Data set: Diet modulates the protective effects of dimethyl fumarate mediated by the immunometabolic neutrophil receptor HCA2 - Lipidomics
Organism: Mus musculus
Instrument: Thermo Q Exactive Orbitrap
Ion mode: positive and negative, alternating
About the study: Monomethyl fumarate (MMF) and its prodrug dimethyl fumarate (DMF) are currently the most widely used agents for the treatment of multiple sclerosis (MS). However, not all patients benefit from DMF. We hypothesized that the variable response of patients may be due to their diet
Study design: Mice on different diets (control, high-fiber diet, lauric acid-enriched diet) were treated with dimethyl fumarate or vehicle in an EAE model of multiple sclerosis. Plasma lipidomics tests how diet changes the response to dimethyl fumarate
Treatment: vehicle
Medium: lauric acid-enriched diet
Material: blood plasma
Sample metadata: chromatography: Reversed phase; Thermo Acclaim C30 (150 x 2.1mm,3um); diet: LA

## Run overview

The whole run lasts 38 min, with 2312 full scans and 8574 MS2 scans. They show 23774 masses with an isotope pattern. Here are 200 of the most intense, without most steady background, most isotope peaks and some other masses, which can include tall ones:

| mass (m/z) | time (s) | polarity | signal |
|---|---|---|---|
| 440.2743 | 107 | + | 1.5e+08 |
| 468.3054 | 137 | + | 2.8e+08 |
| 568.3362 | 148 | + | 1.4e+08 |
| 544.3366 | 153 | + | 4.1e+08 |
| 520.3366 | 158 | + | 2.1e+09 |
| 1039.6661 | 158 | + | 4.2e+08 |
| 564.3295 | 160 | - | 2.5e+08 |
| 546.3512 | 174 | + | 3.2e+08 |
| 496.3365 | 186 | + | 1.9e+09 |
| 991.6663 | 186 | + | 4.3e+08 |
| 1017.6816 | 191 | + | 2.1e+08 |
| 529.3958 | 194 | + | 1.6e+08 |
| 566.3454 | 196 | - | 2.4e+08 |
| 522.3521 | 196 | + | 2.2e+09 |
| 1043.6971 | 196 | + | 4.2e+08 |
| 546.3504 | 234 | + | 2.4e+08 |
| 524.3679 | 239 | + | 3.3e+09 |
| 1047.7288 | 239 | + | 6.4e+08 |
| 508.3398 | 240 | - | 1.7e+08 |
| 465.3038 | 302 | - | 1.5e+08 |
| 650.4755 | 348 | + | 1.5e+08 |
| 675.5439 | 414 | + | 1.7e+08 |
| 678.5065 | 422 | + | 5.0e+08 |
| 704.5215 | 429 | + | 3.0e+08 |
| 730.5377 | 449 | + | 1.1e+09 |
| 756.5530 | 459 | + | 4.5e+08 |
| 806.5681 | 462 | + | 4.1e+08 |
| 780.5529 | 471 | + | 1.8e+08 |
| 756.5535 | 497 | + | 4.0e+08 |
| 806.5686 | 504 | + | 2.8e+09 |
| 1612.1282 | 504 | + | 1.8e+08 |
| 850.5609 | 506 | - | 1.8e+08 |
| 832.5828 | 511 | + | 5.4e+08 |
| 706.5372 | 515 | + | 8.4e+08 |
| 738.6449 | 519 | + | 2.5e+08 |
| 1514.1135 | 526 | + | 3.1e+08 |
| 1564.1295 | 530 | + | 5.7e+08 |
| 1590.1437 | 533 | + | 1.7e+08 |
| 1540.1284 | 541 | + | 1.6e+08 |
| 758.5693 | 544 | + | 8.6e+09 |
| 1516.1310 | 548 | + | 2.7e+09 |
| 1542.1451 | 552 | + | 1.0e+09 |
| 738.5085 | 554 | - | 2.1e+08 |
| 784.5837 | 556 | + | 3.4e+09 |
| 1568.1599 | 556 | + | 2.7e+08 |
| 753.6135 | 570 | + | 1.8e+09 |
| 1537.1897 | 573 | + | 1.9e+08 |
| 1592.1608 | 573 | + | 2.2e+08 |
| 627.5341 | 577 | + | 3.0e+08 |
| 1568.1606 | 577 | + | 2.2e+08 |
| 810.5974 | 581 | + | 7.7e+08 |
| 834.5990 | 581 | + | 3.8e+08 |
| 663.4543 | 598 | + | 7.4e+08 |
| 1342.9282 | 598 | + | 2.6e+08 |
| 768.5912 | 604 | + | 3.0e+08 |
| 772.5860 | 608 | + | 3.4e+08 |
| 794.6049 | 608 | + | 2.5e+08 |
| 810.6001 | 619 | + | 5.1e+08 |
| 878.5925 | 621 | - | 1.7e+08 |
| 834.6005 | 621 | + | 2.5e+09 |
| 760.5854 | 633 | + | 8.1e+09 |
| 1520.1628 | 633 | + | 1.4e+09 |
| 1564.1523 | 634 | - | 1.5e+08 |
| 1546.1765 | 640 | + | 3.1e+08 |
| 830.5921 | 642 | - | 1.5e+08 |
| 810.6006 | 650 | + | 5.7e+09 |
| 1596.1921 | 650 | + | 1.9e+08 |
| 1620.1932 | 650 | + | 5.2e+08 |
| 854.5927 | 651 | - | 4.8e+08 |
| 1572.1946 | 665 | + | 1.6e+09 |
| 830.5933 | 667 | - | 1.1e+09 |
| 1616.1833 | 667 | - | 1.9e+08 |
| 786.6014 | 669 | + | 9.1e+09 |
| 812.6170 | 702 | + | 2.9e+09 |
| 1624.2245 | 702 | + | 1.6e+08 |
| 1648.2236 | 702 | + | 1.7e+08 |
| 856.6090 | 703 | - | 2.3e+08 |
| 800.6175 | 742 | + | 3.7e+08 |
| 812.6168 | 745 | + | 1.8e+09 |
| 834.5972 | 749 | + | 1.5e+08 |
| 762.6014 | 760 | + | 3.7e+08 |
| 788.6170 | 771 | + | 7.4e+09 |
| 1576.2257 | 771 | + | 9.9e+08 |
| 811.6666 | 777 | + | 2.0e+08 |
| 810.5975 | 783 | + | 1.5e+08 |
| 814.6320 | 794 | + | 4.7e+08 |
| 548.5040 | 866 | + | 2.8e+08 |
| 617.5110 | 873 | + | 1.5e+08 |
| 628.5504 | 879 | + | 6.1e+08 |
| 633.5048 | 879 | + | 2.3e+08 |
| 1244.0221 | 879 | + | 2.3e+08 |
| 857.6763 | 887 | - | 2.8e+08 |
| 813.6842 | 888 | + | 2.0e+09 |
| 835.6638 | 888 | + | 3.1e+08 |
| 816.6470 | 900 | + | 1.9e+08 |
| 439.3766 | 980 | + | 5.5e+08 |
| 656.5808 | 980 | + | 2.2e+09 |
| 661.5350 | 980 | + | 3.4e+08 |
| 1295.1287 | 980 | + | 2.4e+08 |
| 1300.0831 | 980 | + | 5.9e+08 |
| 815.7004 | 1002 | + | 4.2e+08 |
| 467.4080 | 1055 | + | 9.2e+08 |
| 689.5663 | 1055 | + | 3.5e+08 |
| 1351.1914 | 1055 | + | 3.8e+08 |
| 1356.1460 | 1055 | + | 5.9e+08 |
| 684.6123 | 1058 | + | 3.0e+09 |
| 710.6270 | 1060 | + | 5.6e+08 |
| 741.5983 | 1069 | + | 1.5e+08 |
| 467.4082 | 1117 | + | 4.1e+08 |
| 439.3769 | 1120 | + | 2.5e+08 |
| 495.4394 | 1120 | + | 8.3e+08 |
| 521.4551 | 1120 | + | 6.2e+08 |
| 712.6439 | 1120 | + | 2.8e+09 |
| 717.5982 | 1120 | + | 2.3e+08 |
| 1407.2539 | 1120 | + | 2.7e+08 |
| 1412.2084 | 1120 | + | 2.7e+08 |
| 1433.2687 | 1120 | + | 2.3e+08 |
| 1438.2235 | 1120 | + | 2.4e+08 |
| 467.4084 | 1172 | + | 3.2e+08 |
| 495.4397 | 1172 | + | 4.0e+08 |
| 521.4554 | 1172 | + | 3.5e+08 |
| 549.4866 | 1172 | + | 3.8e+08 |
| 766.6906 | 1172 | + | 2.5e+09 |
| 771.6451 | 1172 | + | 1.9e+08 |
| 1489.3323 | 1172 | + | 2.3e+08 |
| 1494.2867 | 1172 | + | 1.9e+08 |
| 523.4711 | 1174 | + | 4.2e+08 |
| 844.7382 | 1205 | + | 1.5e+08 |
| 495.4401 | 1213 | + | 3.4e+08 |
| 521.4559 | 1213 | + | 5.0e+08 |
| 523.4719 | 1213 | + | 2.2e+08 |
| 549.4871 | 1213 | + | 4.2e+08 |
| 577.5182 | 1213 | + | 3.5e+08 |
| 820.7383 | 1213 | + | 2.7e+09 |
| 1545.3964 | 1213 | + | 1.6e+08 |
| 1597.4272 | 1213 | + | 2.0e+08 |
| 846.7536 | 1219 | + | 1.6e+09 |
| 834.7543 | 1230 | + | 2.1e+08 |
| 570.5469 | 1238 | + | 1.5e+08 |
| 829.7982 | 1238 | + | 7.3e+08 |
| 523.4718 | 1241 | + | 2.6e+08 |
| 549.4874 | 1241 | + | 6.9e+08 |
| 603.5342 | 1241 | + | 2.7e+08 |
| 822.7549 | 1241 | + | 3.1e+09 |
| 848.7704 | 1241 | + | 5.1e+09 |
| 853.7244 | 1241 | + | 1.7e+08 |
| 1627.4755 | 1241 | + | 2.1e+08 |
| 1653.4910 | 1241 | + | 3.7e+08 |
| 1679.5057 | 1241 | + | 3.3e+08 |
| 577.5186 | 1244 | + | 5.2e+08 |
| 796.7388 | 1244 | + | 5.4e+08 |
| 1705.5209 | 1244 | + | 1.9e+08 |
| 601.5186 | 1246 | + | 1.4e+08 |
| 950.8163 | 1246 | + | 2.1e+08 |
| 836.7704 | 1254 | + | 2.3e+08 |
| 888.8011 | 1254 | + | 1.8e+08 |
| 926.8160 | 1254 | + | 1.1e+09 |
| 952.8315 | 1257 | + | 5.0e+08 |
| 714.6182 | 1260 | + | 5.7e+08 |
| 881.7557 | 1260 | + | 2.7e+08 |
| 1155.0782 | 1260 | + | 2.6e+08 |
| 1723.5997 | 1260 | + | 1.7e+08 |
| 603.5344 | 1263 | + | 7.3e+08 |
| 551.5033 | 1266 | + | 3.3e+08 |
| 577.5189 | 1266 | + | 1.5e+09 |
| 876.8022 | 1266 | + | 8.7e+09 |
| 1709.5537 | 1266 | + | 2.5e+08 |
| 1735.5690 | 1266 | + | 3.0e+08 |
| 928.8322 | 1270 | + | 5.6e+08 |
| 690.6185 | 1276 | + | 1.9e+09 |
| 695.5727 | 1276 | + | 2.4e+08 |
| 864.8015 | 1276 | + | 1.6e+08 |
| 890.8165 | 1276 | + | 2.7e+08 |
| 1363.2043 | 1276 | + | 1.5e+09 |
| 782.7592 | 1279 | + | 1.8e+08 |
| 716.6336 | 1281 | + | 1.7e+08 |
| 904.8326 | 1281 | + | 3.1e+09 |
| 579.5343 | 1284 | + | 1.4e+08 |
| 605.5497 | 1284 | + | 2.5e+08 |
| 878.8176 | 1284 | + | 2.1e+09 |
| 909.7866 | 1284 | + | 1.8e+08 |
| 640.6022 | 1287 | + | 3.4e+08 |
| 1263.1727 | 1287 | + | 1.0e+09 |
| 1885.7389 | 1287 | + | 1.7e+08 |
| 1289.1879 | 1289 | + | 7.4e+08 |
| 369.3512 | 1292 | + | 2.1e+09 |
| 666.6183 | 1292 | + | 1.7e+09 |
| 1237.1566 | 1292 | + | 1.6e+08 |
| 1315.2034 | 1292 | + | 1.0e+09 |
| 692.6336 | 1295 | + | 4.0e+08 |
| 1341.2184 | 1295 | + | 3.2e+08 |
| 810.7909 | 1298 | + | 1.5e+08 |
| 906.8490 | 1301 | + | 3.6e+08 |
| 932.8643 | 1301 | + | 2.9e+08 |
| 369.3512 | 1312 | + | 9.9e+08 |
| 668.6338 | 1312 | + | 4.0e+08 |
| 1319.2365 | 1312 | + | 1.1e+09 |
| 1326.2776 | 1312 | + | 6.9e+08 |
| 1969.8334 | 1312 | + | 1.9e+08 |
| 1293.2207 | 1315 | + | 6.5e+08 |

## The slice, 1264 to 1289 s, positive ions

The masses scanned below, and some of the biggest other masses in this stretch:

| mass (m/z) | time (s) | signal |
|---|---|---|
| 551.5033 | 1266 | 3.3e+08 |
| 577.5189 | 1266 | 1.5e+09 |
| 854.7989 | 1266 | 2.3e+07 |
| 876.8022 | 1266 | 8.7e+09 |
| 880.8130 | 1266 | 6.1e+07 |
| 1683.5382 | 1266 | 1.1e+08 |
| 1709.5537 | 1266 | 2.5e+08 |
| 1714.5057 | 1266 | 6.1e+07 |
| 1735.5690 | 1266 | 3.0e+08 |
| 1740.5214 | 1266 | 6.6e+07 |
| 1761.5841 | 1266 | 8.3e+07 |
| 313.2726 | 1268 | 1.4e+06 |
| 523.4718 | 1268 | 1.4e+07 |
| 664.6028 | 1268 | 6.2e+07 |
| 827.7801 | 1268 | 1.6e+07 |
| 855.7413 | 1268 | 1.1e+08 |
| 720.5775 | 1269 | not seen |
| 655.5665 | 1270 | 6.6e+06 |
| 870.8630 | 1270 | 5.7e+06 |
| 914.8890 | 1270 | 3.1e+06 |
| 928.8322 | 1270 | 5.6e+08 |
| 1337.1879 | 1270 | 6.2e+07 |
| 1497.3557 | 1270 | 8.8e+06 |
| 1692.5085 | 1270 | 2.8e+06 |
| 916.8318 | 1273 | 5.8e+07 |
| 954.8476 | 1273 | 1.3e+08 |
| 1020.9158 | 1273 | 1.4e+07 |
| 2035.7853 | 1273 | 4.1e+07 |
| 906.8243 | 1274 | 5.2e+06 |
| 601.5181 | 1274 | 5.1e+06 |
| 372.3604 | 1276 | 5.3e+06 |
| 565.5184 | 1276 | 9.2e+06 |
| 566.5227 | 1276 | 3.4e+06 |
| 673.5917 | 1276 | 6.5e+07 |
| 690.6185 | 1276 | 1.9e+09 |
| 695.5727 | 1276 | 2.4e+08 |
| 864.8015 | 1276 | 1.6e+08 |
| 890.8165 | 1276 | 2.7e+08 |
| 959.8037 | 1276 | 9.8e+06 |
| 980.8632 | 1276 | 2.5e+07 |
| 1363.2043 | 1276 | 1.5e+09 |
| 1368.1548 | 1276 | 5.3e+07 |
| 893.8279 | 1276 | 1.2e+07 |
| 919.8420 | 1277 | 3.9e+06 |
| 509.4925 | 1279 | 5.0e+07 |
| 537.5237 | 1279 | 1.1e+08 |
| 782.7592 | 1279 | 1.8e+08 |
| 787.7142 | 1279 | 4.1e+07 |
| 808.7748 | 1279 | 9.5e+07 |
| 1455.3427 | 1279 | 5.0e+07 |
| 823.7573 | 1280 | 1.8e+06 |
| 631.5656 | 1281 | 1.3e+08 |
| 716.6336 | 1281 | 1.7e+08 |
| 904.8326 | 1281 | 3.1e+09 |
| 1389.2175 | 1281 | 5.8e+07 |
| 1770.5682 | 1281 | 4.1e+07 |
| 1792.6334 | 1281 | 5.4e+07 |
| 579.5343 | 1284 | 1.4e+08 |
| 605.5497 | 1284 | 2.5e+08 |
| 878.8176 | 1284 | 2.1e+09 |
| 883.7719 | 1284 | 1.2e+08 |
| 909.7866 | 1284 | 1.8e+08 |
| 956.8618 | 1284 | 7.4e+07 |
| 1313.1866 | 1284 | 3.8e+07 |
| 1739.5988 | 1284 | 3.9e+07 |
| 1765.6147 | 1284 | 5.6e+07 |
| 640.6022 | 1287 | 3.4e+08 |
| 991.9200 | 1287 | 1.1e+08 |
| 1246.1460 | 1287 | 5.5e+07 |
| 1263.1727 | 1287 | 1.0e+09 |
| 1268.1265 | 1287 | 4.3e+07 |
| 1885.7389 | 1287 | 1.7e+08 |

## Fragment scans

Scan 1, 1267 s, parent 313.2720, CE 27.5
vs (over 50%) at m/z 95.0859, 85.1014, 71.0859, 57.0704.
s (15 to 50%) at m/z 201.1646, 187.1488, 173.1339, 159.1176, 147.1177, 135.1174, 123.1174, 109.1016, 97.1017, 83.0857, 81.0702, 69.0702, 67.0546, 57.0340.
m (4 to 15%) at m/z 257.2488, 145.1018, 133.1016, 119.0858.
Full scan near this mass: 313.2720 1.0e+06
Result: Best ion formula, uncertain: C19H37O3+. Possibly formed in the source. Confidence 0.81.

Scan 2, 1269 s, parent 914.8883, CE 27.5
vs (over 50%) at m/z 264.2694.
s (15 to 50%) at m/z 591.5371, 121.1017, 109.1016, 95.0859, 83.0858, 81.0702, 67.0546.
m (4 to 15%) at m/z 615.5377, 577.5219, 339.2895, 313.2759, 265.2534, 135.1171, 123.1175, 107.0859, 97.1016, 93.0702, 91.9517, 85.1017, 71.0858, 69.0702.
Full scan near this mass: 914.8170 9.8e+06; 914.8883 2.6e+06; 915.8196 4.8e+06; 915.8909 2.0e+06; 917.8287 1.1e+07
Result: Low-mass fragments fit 121.1017 C9H13+, 109.1016 C8H13+, 95.0859 C7H11+, 83.0858 C6H11+, 81.0702 C6H9+. No confident formula. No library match. The spectrum may be mixed.

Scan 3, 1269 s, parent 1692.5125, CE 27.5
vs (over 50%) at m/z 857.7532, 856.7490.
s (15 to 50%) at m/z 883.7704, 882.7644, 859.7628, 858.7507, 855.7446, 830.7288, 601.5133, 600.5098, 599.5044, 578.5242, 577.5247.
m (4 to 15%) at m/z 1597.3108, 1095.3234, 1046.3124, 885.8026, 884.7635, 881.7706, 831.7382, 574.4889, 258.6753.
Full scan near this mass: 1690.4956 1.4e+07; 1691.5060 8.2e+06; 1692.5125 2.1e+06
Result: Best ion formula, uncertain: C106H204NaO12+. Another ion of the same compound would help confirm this. Much of the strong signal is not assigned to this ion.

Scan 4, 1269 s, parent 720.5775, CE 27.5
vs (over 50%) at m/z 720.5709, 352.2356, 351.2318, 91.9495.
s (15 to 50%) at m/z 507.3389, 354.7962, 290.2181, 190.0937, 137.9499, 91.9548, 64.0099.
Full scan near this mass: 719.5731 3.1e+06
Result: Best ion formula, uncertain: C49H76NaO2+. What was isolated is the M+1 isotope of that ion.

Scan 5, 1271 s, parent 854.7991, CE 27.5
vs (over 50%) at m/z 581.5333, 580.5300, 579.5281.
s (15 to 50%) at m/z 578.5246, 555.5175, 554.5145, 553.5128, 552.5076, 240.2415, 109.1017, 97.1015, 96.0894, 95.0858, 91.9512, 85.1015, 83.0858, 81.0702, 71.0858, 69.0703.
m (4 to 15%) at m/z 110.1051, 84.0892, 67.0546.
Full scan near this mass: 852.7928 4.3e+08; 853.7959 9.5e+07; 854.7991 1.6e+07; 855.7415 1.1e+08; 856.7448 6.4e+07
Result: Low-mass fragments fit 109.1017 C8H13+, 95.0858 C7H11+, 83.0858 C6H11+, 81.0702 C6H9+, 71.0858 C5H11+. No confident formula. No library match.

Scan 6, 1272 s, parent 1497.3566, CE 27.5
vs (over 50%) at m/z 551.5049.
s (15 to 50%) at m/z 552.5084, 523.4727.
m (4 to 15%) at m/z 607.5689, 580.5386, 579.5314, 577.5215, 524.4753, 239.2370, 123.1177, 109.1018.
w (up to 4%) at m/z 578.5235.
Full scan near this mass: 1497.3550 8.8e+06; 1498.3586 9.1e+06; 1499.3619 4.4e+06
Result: Low-mass fragments fit 123.1177 C9H15+, 109.1018 C8H13+. No confident formula. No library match.

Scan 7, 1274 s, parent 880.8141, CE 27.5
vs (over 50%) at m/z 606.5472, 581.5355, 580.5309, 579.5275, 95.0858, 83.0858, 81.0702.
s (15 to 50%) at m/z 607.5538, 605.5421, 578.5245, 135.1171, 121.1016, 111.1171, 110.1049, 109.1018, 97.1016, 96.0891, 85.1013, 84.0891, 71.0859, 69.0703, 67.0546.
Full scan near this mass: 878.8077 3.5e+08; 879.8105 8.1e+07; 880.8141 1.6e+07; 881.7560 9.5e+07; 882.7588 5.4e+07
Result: Low-mass fragments fit 109.1018 C8H13+, 97.1016 C7H13+, 95.0858 C7H11+, 83.0858 C6H11+, 81.0702 C6H9+. No confident formula. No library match.

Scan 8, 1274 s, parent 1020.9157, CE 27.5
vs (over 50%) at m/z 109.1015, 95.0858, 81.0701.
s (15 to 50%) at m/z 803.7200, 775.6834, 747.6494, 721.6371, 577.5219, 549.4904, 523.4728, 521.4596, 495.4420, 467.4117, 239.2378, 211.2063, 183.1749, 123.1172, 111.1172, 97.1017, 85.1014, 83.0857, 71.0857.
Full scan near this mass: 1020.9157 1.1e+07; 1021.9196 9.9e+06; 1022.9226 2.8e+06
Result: Low-mass fragments fit 109.1015 C8H13+, 95.0858 C7H11+, 85.1014 C6H13+, 83.0857 C6H11+, 81.0701 C6H9+. No confident formula. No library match.

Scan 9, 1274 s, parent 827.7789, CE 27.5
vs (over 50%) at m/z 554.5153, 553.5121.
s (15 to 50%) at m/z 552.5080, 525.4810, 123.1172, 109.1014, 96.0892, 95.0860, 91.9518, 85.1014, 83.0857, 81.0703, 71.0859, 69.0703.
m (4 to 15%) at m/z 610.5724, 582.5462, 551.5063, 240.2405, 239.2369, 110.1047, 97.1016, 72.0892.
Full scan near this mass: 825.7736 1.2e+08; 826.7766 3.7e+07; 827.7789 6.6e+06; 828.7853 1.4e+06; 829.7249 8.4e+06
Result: Best ion formula, uncertain: C50H103N2O6+. Another ion of the same compound would help confirm this. Confidence 0.81.

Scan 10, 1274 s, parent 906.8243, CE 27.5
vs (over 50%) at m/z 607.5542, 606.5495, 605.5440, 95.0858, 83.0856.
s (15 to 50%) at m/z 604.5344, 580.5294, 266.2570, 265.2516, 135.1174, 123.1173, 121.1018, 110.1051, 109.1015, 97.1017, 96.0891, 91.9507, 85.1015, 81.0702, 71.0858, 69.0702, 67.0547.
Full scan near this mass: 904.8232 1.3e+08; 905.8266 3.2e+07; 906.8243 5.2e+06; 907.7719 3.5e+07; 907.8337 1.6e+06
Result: Low-mass fragments fit 109.1015 C8H13+, 95.0858 C7H11+, 83.0856 C6H11+, 81.0702 C6H9+, 69.0702 C5H9+. No confident formula. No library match.

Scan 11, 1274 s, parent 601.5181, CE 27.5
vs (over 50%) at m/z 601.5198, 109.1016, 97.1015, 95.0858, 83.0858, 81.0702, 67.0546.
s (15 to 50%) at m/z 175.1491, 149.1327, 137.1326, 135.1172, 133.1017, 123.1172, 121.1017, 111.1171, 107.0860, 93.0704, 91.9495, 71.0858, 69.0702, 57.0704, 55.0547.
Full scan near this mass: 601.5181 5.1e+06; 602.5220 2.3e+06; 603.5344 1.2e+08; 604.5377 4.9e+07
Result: C39H69O4+; most likely C39H70O5 as [M+H-H2O]+. No structure assigned. Confidence 0.90. Likely class: Glycerolipids.

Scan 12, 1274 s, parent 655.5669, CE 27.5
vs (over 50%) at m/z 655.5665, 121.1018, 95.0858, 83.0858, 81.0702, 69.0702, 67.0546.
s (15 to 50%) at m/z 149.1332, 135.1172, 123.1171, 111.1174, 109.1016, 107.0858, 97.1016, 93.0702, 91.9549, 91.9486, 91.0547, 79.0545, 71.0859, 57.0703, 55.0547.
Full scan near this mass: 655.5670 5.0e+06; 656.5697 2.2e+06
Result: Best ion formula, uncertain: C43H75O4+.

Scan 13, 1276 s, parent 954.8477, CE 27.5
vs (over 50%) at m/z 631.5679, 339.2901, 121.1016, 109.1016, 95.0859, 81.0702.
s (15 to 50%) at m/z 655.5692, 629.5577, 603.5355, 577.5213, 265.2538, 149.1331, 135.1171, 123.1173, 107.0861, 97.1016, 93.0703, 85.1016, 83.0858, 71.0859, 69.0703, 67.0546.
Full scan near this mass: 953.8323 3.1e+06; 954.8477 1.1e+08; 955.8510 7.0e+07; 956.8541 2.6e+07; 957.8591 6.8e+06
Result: Best ion formula, uncertain: C61H110NO6+.

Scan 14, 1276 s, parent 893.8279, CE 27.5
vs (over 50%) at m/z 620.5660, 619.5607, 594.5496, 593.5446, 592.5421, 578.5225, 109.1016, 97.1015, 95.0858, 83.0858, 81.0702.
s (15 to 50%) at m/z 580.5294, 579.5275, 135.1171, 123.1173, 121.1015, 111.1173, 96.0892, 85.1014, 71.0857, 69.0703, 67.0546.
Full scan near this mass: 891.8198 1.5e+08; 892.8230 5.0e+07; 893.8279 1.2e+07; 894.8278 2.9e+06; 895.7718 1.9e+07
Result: Low-mass fragments fit 109.1016 C8H13+, 97.1015 C7H13+, 95.0858 C7H11+, 83.0858 C6H11+, 81.0702 C6H9+. No confident formula. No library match. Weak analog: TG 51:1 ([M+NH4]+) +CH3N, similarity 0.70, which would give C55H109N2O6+.

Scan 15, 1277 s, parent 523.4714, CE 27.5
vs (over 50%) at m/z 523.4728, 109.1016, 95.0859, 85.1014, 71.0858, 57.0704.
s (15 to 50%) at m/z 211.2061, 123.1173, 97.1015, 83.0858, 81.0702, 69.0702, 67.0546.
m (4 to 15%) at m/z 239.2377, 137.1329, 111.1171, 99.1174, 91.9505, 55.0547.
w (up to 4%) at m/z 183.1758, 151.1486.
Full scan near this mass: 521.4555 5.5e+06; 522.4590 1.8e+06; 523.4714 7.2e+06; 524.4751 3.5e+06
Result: Composition C33H63O4+; not identified further. Confidence 1.00. Likely class: Glycerolipids.

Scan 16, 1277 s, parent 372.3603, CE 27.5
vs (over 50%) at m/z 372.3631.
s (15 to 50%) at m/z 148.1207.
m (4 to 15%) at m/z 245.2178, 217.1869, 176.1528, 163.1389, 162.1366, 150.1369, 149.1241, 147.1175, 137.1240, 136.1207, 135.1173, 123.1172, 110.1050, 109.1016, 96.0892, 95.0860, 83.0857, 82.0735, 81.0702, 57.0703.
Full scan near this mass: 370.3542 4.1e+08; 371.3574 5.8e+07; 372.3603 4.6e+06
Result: Low-mass fragments fit 147.1175 C11H15+, 109.1016 C8H13+, 95.0860 C7H11+, 83.0857 C6H11+, 81.0702 C6H9+. No confident formula. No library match.

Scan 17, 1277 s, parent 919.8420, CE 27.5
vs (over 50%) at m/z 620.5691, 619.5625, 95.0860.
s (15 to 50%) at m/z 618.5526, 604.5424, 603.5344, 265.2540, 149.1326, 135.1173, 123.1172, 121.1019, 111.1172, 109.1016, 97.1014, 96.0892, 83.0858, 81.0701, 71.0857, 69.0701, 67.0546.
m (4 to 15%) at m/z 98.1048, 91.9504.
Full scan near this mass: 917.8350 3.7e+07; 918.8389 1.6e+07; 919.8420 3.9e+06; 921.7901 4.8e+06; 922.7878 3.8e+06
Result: Low-mass fragments fit 97.1014 C7H13+, 95.0860 C7H11+, 83.0858 C6H11+, 81.0701 C6H9+, 69.0701 C5H9+. No confident formula. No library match.

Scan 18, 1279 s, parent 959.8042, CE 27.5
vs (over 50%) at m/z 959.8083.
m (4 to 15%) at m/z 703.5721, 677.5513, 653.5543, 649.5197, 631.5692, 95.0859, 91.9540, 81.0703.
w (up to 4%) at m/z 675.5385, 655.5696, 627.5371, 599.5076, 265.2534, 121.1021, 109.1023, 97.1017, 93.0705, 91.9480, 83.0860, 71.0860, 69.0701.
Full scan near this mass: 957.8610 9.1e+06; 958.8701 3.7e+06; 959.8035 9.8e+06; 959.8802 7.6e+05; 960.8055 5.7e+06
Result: Best ion formula, uncertain: C61H108NaO6+.

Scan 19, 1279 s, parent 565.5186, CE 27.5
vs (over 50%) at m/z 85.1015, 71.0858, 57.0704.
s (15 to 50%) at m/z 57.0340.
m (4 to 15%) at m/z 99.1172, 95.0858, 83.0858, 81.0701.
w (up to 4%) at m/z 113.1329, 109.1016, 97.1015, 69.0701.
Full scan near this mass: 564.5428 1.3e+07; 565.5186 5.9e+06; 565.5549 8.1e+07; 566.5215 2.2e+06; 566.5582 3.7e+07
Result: Best ion formula, uncertain: C36H69O4+. The spectrum may be mixed.

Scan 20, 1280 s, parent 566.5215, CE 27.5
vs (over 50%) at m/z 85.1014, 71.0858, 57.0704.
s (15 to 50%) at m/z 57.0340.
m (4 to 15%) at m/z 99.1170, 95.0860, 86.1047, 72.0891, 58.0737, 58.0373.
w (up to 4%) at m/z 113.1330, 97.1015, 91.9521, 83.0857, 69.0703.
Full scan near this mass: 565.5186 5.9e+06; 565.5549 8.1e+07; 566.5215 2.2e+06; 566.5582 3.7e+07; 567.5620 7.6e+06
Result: Best ion formula, uncertain: C36H69O4+. The spectrum may be mixed.

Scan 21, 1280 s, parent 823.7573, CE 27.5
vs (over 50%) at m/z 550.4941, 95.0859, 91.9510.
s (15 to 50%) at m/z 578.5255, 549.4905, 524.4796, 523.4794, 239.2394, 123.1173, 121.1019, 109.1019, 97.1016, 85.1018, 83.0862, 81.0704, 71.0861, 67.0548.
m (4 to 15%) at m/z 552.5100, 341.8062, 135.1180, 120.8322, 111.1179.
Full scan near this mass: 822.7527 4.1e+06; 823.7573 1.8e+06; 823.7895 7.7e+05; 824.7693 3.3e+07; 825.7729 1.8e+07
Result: Best ion formula, uncertain: C51H100NO6+.

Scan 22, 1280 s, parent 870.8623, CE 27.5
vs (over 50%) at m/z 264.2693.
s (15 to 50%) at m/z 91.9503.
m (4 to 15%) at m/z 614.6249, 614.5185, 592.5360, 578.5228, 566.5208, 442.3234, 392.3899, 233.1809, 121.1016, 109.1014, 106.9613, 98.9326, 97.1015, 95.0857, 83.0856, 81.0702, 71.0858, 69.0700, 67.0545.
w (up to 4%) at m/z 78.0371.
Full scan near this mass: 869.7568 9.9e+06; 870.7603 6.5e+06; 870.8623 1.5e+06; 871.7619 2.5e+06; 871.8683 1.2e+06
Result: C58H112NO3+; most likely C58H111NO3 as [M+H]+. No structure assigned. Confidence 0.91.

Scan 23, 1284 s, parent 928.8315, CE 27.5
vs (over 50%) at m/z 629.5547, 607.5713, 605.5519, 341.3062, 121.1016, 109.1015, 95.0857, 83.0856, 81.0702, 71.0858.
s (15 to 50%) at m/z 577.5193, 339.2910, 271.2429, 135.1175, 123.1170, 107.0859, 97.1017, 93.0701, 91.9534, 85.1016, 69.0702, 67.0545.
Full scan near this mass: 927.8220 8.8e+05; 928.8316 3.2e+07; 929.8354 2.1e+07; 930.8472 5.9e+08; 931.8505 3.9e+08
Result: Composition C59H110NO6+; not identified further. Confidence 1.00. Likely class: Glycerolipids.

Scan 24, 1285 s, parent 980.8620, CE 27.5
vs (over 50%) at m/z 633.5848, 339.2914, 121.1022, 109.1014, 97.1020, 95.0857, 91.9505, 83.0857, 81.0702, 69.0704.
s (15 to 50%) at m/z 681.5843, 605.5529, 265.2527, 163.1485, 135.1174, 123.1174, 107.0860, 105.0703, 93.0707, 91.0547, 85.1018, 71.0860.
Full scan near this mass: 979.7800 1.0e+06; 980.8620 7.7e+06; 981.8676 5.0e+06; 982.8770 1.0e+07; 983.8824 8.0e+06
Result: Best ion formula, uncertain: C63H114NO6+.

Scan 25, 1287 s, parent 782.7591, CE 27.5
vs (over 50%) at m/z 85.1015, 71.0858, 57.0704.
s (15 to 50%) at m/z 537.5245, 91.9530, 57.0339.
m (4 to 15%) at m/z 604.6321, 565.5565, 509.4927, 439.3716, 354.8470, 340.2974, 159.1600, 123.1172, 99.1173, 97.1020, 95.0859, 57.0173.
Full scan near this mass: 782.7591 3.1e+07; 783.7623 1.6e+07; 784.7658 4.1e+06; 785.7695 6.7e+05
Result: C49H100NO5+; most likely C49H96O5 as [M+NH4]+. No structure assigned. Confidence 0.95. Likely class: Glycerolipids.

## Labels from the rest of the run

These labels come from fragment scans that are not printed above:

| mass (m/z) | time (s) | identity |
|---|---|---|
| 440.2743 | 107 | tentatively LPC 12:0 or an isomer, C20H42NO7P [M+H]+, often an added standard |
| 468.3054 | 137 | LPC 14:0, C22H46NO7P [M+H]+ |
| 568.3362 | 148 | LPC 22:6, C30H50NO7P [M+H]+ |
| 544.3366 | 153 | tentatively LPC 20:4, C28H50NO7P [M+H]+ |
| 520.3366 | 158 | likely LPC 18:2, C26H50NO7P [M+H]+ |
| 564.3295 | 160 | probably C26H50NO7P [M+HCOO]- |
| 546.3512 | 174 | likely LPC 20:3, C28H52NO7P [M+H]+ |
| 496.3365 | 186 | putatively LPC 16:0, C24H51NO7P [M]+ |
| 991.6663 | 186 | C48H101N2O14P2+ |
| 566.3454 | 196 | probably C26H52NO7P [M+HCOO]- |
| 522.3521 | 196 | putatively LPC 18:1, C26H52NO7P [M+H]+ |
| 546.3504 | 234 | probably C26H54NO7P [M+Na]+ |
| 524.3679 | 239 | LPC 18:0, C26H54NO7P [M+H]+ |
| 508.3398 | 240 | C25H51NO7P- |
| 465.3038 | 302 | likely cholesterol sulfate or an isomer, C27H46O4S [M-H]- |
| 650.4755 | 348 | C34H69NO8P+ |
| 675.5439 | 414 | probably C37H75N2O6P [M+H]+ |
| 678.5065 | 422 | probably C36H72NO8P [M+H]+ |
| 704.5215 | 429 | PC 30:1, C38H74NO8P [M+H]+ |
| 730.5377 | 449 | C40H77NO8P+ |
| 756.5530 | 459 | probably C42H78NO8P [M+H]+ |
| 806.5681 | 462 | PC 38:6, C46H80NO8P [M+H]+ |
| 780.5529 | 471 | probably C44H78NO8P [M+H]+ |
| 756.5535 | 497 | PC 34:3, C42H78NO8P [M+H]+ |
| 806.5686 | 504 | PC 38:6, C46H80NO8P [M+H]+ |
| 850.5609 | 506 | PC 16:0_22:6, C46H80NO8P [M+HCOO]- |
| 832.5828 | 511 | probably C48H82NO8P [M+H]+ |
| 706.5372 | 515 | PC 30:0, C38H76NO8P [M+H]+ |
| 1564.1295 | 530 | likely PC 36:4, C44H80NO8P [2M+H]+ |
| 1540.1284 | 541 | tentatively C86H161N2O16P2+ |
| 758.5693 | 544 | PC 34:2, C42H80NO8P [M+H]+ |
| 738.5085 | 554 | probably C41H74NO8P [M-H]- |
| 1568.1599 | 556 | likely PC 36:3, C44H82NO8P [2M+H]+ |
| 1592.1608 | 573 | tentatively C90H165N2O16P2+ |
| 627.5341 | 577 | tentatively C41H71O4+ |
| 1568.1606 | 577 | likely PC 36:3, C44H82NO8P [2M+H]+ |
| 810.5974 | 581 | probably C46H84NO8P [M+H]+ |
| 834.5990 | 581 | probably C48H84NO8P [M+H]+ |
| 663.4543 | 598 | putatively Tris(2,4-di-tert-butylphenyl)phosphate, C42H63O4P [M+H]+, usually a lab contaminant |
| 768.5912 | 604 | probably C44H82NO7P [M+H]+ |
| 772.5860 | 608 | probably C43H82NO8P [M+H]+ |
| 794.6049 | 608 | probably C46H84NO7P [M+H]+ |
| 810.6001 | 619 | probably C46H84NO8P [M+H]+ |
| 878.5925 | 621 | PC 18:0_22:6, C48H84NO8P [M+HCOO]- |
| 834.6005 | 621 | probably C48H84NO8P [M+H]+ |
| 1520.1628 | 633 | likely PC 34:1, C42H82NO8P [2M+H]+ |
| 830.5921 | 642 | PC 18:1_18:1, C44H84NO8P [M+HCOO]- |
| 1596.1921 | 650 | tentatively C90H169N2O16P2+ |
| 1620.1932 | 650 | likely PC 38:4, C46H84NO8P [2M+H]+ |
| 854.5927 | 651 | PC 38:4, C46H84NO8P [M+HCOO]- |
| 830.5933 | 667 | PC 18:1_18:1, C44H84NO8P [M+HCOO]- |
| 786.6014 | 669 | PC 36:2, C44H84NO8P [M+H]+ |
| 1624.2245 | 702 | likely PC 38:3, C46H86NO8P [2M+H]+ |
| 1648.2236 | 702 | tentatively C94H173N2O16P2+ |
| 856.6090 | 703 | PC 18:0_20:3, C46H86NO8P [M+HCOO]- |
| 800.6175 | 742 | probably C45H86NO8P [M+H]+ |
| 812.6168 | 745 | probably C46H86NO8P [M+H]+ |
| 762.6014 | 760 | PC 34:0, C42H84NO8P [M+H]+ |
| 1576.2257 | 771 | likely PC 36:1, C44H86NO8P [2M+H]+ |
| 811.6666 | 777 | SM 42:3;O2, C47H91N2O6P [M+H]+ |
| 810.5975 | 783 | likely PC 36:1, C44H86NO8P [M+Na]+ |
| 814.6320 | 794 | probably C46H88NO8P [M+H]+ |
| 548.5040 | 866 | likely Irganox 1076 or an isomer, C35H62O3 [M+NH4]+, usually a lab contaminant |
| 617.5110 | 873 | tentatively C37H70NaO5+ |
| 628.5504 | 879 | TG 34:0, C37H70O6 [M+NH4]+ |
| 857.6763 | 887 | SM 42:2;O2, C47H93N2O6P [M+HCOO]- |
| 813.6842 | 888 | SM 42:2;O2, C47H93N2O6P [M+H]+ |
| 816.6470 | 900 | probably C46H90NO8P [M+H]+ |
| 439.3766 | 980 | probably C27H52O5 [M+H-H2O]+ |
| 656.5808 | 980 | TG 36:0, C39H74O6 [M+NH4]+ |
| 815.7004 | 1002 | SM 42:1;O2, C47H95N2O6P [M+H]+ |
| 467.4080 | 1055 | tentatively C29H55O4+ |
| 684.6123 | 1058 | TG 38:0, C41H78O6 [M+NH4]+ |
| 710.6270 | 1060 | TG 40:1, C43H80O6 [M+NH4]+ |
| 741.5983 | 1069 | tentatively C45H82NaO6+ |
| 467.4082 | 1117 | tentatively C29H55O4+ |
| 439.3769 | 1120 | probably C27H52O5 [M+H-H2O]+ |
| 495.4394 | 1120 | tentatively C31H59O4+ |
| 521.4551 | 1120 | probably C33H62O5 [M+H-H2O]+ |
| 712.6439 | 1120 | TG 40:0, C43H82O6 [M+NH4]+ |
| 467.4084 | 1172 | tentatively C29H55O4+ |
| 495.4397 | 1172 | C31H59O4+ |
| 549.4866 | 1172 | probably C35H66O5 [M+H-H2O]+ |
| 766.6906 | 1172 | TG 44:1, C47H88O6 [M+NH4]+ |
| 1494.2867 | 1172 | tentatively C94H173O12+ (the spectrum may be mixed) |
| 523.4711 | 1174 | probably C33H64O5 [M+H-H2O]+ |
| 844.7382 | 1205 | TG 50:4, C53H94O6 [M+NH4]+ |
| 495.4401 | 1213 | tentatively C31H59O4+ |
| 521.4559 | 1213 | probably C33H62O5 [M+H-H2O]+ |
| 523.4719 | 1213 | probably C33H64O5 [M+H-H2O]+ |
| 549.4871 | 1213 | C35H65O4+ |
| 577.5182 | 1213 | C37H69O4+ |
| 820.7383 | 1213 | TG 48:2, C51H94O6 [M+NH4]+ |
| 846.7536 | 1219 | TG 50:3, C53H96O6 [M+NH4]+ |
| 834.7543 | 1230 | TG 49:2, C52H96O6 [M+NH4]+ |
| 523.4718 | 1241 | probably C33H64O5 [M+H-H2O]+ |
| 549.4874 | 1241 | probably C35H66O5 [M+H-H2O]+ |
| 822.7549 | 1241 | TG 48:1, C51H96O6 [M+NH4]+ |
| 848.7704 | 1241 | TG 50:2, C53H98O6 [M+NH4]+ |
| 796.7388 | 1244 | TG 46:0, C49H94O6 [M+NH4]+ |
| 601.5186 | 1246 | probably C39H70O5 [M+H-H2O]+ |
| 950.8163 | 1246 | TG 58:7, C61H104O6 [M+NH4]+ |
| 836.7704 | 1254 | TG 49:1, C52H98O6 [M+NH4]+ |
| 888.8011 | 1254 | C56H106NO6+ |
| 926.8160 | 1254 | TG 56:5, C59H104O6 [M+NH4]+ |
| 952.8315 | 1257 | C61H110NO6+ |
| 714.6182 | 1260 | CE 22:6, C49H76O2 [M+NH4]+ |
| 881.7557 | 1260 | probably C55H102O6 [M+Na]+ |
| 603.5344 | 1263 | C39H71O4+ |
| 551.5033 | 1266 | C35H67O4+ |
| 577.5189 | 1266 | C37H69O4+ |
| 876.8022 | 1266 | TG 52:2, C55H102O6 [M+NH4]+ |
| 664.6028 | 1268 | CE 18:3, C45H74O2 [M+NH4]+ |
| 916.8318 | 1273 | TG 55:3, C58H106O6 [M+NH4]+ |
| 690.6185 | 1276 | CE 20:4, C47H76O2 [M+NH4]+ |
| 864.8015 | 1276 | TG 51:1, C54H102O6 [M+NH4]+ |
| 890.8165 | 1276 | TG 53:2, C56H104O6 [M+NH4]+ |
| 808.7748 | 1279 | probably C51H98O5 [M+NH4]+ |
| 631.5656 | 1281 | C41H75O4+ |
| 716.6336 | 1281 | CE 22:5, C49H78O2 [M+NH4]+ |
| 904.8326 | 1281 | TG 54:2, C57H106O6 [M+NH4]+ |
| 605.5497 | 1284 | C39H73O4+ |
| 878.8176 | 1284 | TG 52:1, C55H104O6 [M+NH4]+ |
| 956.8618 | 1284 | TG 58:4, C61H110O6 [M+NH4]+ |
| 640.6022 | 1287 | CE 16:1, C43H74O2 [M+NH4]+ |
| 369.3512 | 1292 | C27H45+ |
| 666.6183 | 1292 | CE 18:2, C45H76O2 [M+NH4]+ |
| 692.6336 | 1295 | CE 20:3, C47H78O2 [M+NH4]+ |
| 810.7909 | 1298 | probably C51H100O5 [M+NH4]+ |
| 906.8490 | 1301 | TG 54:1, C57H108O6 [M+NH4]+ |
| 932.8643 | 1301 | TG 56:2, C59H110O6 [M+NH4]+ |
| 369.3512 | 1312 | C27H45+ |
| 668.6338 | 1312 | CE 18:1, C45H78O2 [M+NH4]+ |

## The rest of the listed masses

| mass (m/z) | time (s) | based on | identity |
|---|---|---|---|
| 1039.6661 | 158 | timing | probably [2M+H]+ of the molecule that gives 520.3366 (likely LPC 18:2) |
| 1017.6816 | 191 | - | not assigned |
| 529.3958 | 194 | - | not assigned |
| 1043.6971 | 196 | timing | probably [2M+H]+ of the molecule that gives 522.3521 (putatively LPC 18:1) |
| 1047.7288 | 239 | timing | probably [2M+H]+ of the molecule that gives 524.3679 (LPC 18:0) |
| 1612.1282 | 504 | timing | probably [2M+H]+ of the molecule that gives 806.5686 (PC 38:6) |
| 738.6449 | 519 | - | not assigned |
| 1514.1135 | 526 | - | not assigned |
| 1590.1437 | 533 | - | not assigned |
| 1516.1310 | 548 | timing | probably [2M+H]+ of the molecule that gives 758.5693 (PC 34:2) |
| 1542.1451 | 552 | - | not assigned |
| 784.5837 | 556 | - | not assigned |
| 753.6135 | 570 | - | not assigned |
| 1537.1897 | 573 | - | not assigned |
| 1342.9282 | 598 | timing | probably [2M+NH4]+ of the molecule that gives 663.4543 (putatively Tris(2,4-di-tert-butylphenyl)phosphate), usually a lab contaminant |
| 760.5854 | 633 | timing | probably [M+H]+ of the molecule that gives 1520.1628 (likely PC 34:1) |
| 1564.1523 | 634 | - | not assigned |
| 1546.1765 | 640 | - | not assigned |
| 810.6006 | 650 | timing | probably [M+H]+ of the molecule that gives 1620.1932 (likely PC 38:4) |
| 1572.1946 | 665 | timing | probably [2M+H]+ of the molecule that gives 786.6014 (PC 36:2) |
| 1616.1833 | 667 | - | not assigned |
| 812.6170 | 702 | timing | probably [M+H]+ of the molecule that gives 1624.2245 (likely PC 38:3) |
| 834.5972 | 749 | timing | probably [M+Na]+ of the molecule that gives 812.6168 (C46H86NO8P) |
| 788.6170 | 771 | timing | probably [M+H]+ of the molecule that gives 1576.2257 (likely PC 36:1) |
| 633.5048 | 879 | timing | probably [M+Na]+ of the molecule that gives 628.5504 (TG 34:0) |
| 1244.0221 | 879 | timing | probably [2M+Na]+ of the molecule that gives 628.5504 (TG 34:0) |
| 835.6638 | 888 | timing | probably [M+Na]+ of the molecule that gives 813.6842 (SM 42:2;O2) |
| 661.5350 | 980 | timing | probably [M+Na]+ of the molecule that gives 656.5808 (TG 36:0) |
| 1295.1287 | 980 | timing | probably [2M+NH4]+ of the molecule that gives 656.5808 (TG 36:0) |
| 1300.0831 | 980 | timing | probably [2M+Na]+ of the molecule that gives 656.5808 (TG 36:0) |
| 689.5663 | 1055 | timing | probably [M+Na]+ of the molecule that gives 684.6123 (TG 38:0) |
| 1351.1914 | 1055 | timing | probably [2M+NH4]+ of the molecule that gives 684.6123 (TG 38:0) |
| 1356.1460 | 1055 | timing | probably [2M+Na]+ of the molecule that gives 684.6123 (TG 38:0) |
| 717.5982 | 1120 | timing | probably [M+Na]+ of the molecule that gives 712.6439 (TG 40:0) |
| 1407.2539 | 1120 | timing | probably [2M+NH4]+ of the molecule that gives 712.6439 (TG 40:0) |
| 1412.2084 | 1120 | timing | probably [2M+Na]+ of the molecule that gives 712.6439 (TG 40:0) |
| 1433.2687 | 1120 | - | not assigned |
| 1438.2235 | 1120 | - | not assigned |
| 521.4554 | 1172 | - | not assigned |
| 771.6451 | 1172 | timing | probably [M+Na]+ of the molecule that gives 766.6906 (TG 44:1) |
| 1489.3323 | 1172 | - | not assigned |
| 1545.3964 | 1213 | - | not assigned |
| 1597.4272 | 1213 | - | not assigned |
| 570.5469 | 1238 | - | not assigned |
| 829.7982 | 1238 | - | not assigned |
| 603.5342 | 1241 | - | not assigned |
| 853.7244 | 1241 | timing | probably [M+Na]+ of the molecule that gives 848.7704 (TG 50:2) |
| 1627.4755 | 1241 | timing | probably [2M+NH4]+ of the molecule that gives 822.7549 (TG 48:1) |
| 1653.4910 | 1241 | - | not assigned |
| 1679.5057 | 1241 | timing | probably [2M+NH4]+ of the molecule that gives 848.7704 (TG 50:2) |
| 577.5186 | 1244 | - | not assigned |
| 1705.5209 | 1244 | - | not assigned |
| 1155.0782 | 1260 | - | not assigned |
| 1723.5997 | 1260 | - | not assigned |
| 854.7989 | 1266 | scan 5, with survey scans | probably an isotope peak of 850.7869 |
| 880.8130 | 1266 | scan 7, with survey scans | probably an isotope peak of 876.8022 |
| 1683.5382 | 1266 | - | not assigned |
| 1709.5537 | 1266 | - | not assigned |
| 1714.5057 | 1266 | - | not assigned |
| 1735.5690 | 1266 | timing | probably [2M+NH4]+ of the molecule that gives 876.8022 (TG 52:2) |
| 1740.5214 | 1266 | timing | probably [2M+Na]+ of the molecule that gives 876.8022 (TG 52:2) |
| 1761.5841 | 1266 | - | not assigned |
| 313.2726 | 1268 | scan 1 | tentatively C19H37O3+ |
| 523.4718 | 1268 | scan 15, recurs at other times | C33H63O4+ (perhaps background, or a peak's tail) |
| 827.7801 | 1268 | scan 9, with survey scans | probably an isotope peak of 824.7706, and not the ion that its scan alone suggests |
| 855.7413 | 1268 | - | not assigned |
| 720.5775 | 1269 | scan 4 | perhaps an isotope peak of C49H76NaO2+ (not in the survey scan, so doubtful) |
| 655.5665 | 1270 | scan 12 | tentatively C43H75O4+ |
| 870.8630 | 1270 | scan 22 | probably C58H111NO3 [M+H]+ |
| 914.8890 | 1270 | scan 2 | not assigned |
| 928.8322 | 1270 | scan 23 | C59H110NO6+ |
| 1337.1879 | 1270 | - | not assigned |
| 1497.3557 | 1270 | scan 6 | not assigned |
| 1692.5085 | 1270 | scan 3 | tentatively C106H204NaO12+ (the spectrum may be mixed) |
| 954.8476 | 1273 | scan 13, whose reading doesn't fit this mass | not assigned |
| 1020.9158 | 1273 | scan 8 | not assigned |
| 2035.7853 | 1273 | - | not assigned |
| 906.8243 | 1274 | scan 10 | not assigned |
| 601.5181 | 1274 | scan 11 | probably C39H70O5 [M+H-H2O]+ |
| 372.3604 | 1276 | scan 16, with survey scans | probably an isotope peak of 369.3512 |
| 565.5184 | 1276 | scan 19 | tentatively C36H69O4+ (the spectrum may be mixed) |
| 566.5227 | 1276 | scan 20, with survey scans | probably an isotope peak of 565.5184 |
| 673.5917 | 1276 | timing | probably [M+H]+ of the molecule that gives 690.6185 (CE 20:4) |
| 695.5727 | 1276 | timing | probably [M+Na]+ of the molecule that gives 690.6185 (CE 20:4) |
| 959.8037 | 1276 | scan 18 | tentatively C61H108NaO6+ |
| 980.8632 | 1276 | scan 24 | tentatively C63H114NO6+ |
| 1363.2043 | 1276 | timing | probably [2M+NH4]+ of the molecule that gives 690.6185 (CE 20:4) |
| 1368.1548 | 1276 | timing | probably [2M+Na]+ of the molecule that gives 690.6185 (CE 20:4) |
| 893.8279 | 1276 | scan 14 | not assigned |
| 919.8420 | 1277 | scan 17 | not assigned |
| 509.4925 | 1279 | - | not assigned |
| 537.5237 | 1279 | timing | probably an in-source fragment of the molecule that gives 782.7592 (C49H96O5) |
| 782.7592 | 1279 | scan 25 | probably C49H96O5 [M+NH4]+ |
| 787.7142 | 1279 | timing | probably [M+Na]+ of the molecule that gives 782.7592 (C49H96O5) |
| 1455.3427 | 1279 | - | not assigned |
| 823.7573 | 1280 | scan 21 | perhaps an isotope peak of C51H100NO6+ |
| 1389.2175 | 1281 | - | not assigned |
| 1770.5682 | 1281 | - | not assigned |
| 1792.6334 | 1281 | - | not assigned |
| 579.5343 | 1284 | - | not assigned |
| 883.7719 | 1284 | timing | probably [M+Na]+ of the molecule that gives 878.8176 (TG 52:1) |
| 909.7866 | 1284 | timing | probably [M+Na]+ of the molecule that gives 904.8326 (TG 54:2) |
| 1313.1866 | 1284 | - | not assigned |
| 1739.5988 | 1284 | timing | probably [2M+NH4]+ of the molecule that gives 878.8176 (TG 52:1) |
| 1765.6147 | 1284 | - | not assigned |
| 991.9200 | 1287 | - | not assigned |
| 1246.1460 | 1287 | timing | probably [2M+H]+ of the molecule that gives 640.6022 (CE 16:1) |
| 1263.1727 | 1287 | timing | probably [2M+NH4]+ of the molecule that gives 640.6022 (CE 16:1) |
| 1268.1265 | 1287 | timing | probably [2M+Na]+ of the molecule that gives 640.6022 (CE 16:1) |
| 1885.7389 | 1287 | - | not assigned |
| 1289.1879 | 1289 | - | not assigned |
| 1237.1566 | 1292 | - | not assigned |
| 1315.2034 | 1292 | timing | probably [2M+NH4]+ of the molecule that gives 666.6183 (CE 18:2) |
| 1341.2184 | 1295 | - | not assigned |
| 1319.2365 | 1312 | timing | probably [2M+NH4]+ of the molecule that gives 668.6338 (CE 18:1) |
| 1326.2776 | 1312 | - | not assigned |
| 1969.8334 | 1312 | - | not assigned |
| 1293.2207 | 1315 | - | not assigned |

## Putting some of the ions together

- At 158 s, 2 masses probably come from one molecule, likely LPC 18:2 (C26H50NO7P): 520.3366 [M+H]+ and 1039.6661 [2M+H]+.
- At 196 s, 2 masses probably come from one molecule, putatively LPC 18:1 (C26H52NO7P): 522.3521 [M+H]+ and 1043.6971 [2M+H]+.
- At 239 s, 2 masses probably come from one molecule, LPC 18:0 (C26H54NO7P): 524.3679 [M+H]+ and 1047.7288 [2M+H]+.
- At 504 s, 2 masses probably come from one molecule, PC 38:6 (C46H80NO8P): 806.5686 [M+H]+ and 1612.1282 [2M+H]+.
- At 544 s, 2 masses probably come from one molecule, PC 34:2 (C42H80NO8P): 758.5693 [M+H]+ and 1516.1310 [2M+H]+.
- At 598 s, 2 masses probably come from one molecule, putatively Tris(2,4-di-tert-butylphenyl)phosphate (C42H63O4P), usually a lab contaminant: 663.4543 [M+H]+ and 1342.9282 [2M+NH4]+.
- At 633 s, 2 masses probably come from one molecule, likely PC 34:1 (C42H82NO8P): 1520.1628 [2M+H]+ and 760.5854 [M+H]+.
- At 650 s, 2 masses probably come from one molecule, likely PC 38:4 (C46H84NO8P): 1620.1932 [2M+H]+ and 810.6006 [M+H]+.
- At 669 s, 2 masses probably come from one molecule, PC 36:2 (C44H84NO8P): 786.6014 [M+H]+ and 1572.1946 [2M+H]+.
- At 702 s, 2 masses probably come from one molecule, likely PC 38:3 (C46H86NO8P): 1624.2245 [2M+H]+ and 812.6170 [M+H]+.
- At 745 s, 2 masses probably come from one molecule, C46H86NO8P: 812.6168 [M+H]+ and 834.5972 [M+Na]+.
- At 771 s, 2 masses probably come from one molecule, likely PC 36:1 (C44H86NO8P): 1576.2257 [2M+H]+ and 788.6170 [M+H]+.
- At 879 s, 3 masses probably come from one molecule, TG 34:0 (C37H70O6): 628.5504 [M+NH4]+, 633.5048 [M+Na]+ and 1244.0221 [2M+Na]+.
- At 888 s, 2 masses probably come from one molecule, SM 42:2;O2 (C47H93N2O6P): 813.6842 [M+H]+ and 835.6638 [M+Na]+.
- At 980 s, 4 masses probably come from one molecule, TG 36:0 (C39H74O6): 656.5808 [M+NH4]+, 661.5350 [M+Na]+, 1300.0831 [2M+Na]+ and 1295.1287 [2M+NH4]+.
- At 1058 s, 4 masses probably come from one molecule, TG 38:0 (C41H78O6): 684.6123 [M+NH4]+, 689.5663 [M+Na]+, 1356.1460 [2M+Na]+ and 1351.1914 [2M+NH4]+.
- At 1120 s, 4 masses probably come from one molecule, TG 40:0 (C43H82O6): 712.6439 [M+NH4]+, 717.5982 [M+Na]+, 1412.2084 [2M+Na]+ and 1407.2539 [2M+NH4]+.
- At 1172 s, 2 masses probably come from one molecule, TG 44:1 (C47H88O6): 766.6906 [M+NH4]+ and 771.6451 [M+Na]+.
- At 1241 s, 3 masses probably come from one molecule, TG 50:2 (C53H98O6): 848.7704 [M+NH4]+, 853.7244 [M+Na]+ and 1679.5057 [2M+NH4]+.
- At 1241 s, 2 masses probably come from one molecule, TG 48:1 (C51H96O6): 822.7549 [M+NH4]+ and 1627.4755 [2M+NH4]+.
- At 1266 s, 3 masses probably come from one molecule, TG 52:2 (C55H102O6): 876.8022 [M+NH4]+, 1740.5214 [2M+Na]+ and 1735.5690 [2M+NH4]+.
- At 1276 s, 5 masses probably come from one molecule, CE 20:4 (C47H76O2): 690.6185 [M+NH4]+, 673.5917 [M+H]+, 695.5727 [M+Na]+, 1368.1548 [2M+Na]+ and 1363.2043 [2M+NH4]+.
- At 1279 s, 3 masses probably come from one molecule, C49H96O5: 782.7592 [M+NH4]+, 787.7142 [M+Na]+ and 537.5237 fragment.
- At 1281 s, 2 masses probably come from one molecule, TG 54:2 (C57H106O6): 904.8326 [M+NH4]+ and 909.7866 [M+Na]+.
- At 1284 s, 3 masses probably come from one molecule, TG 52:1 (C55H104O6): 878.8176 [M+NH4]+, 883.7719 [M+Na]+ and 1739.5988 [2M+NH4]+.
- At 1287 s, 4 masses probably come from one molecule, CE 16:1 (C43H74O2): 640.6022 [M+NH4]+, 1246.1460 [2M+H]+, 1268.1265 [2M+Na]+ and 1263.1727 [2M+NH4]+.
- At 1292 s, 2 masses probably come from one molecule, CE 18:2 (C45H76O2): 666.6183 [M+NH4]+ and 1315.2034 [2M+NH4]+.
- At 1312 s, 2 masses probably come from one molecule, CE 18:1 (C45H78O2): 668.6338 [M+NH4]+ and 1319.2365 [2M+NH4]+.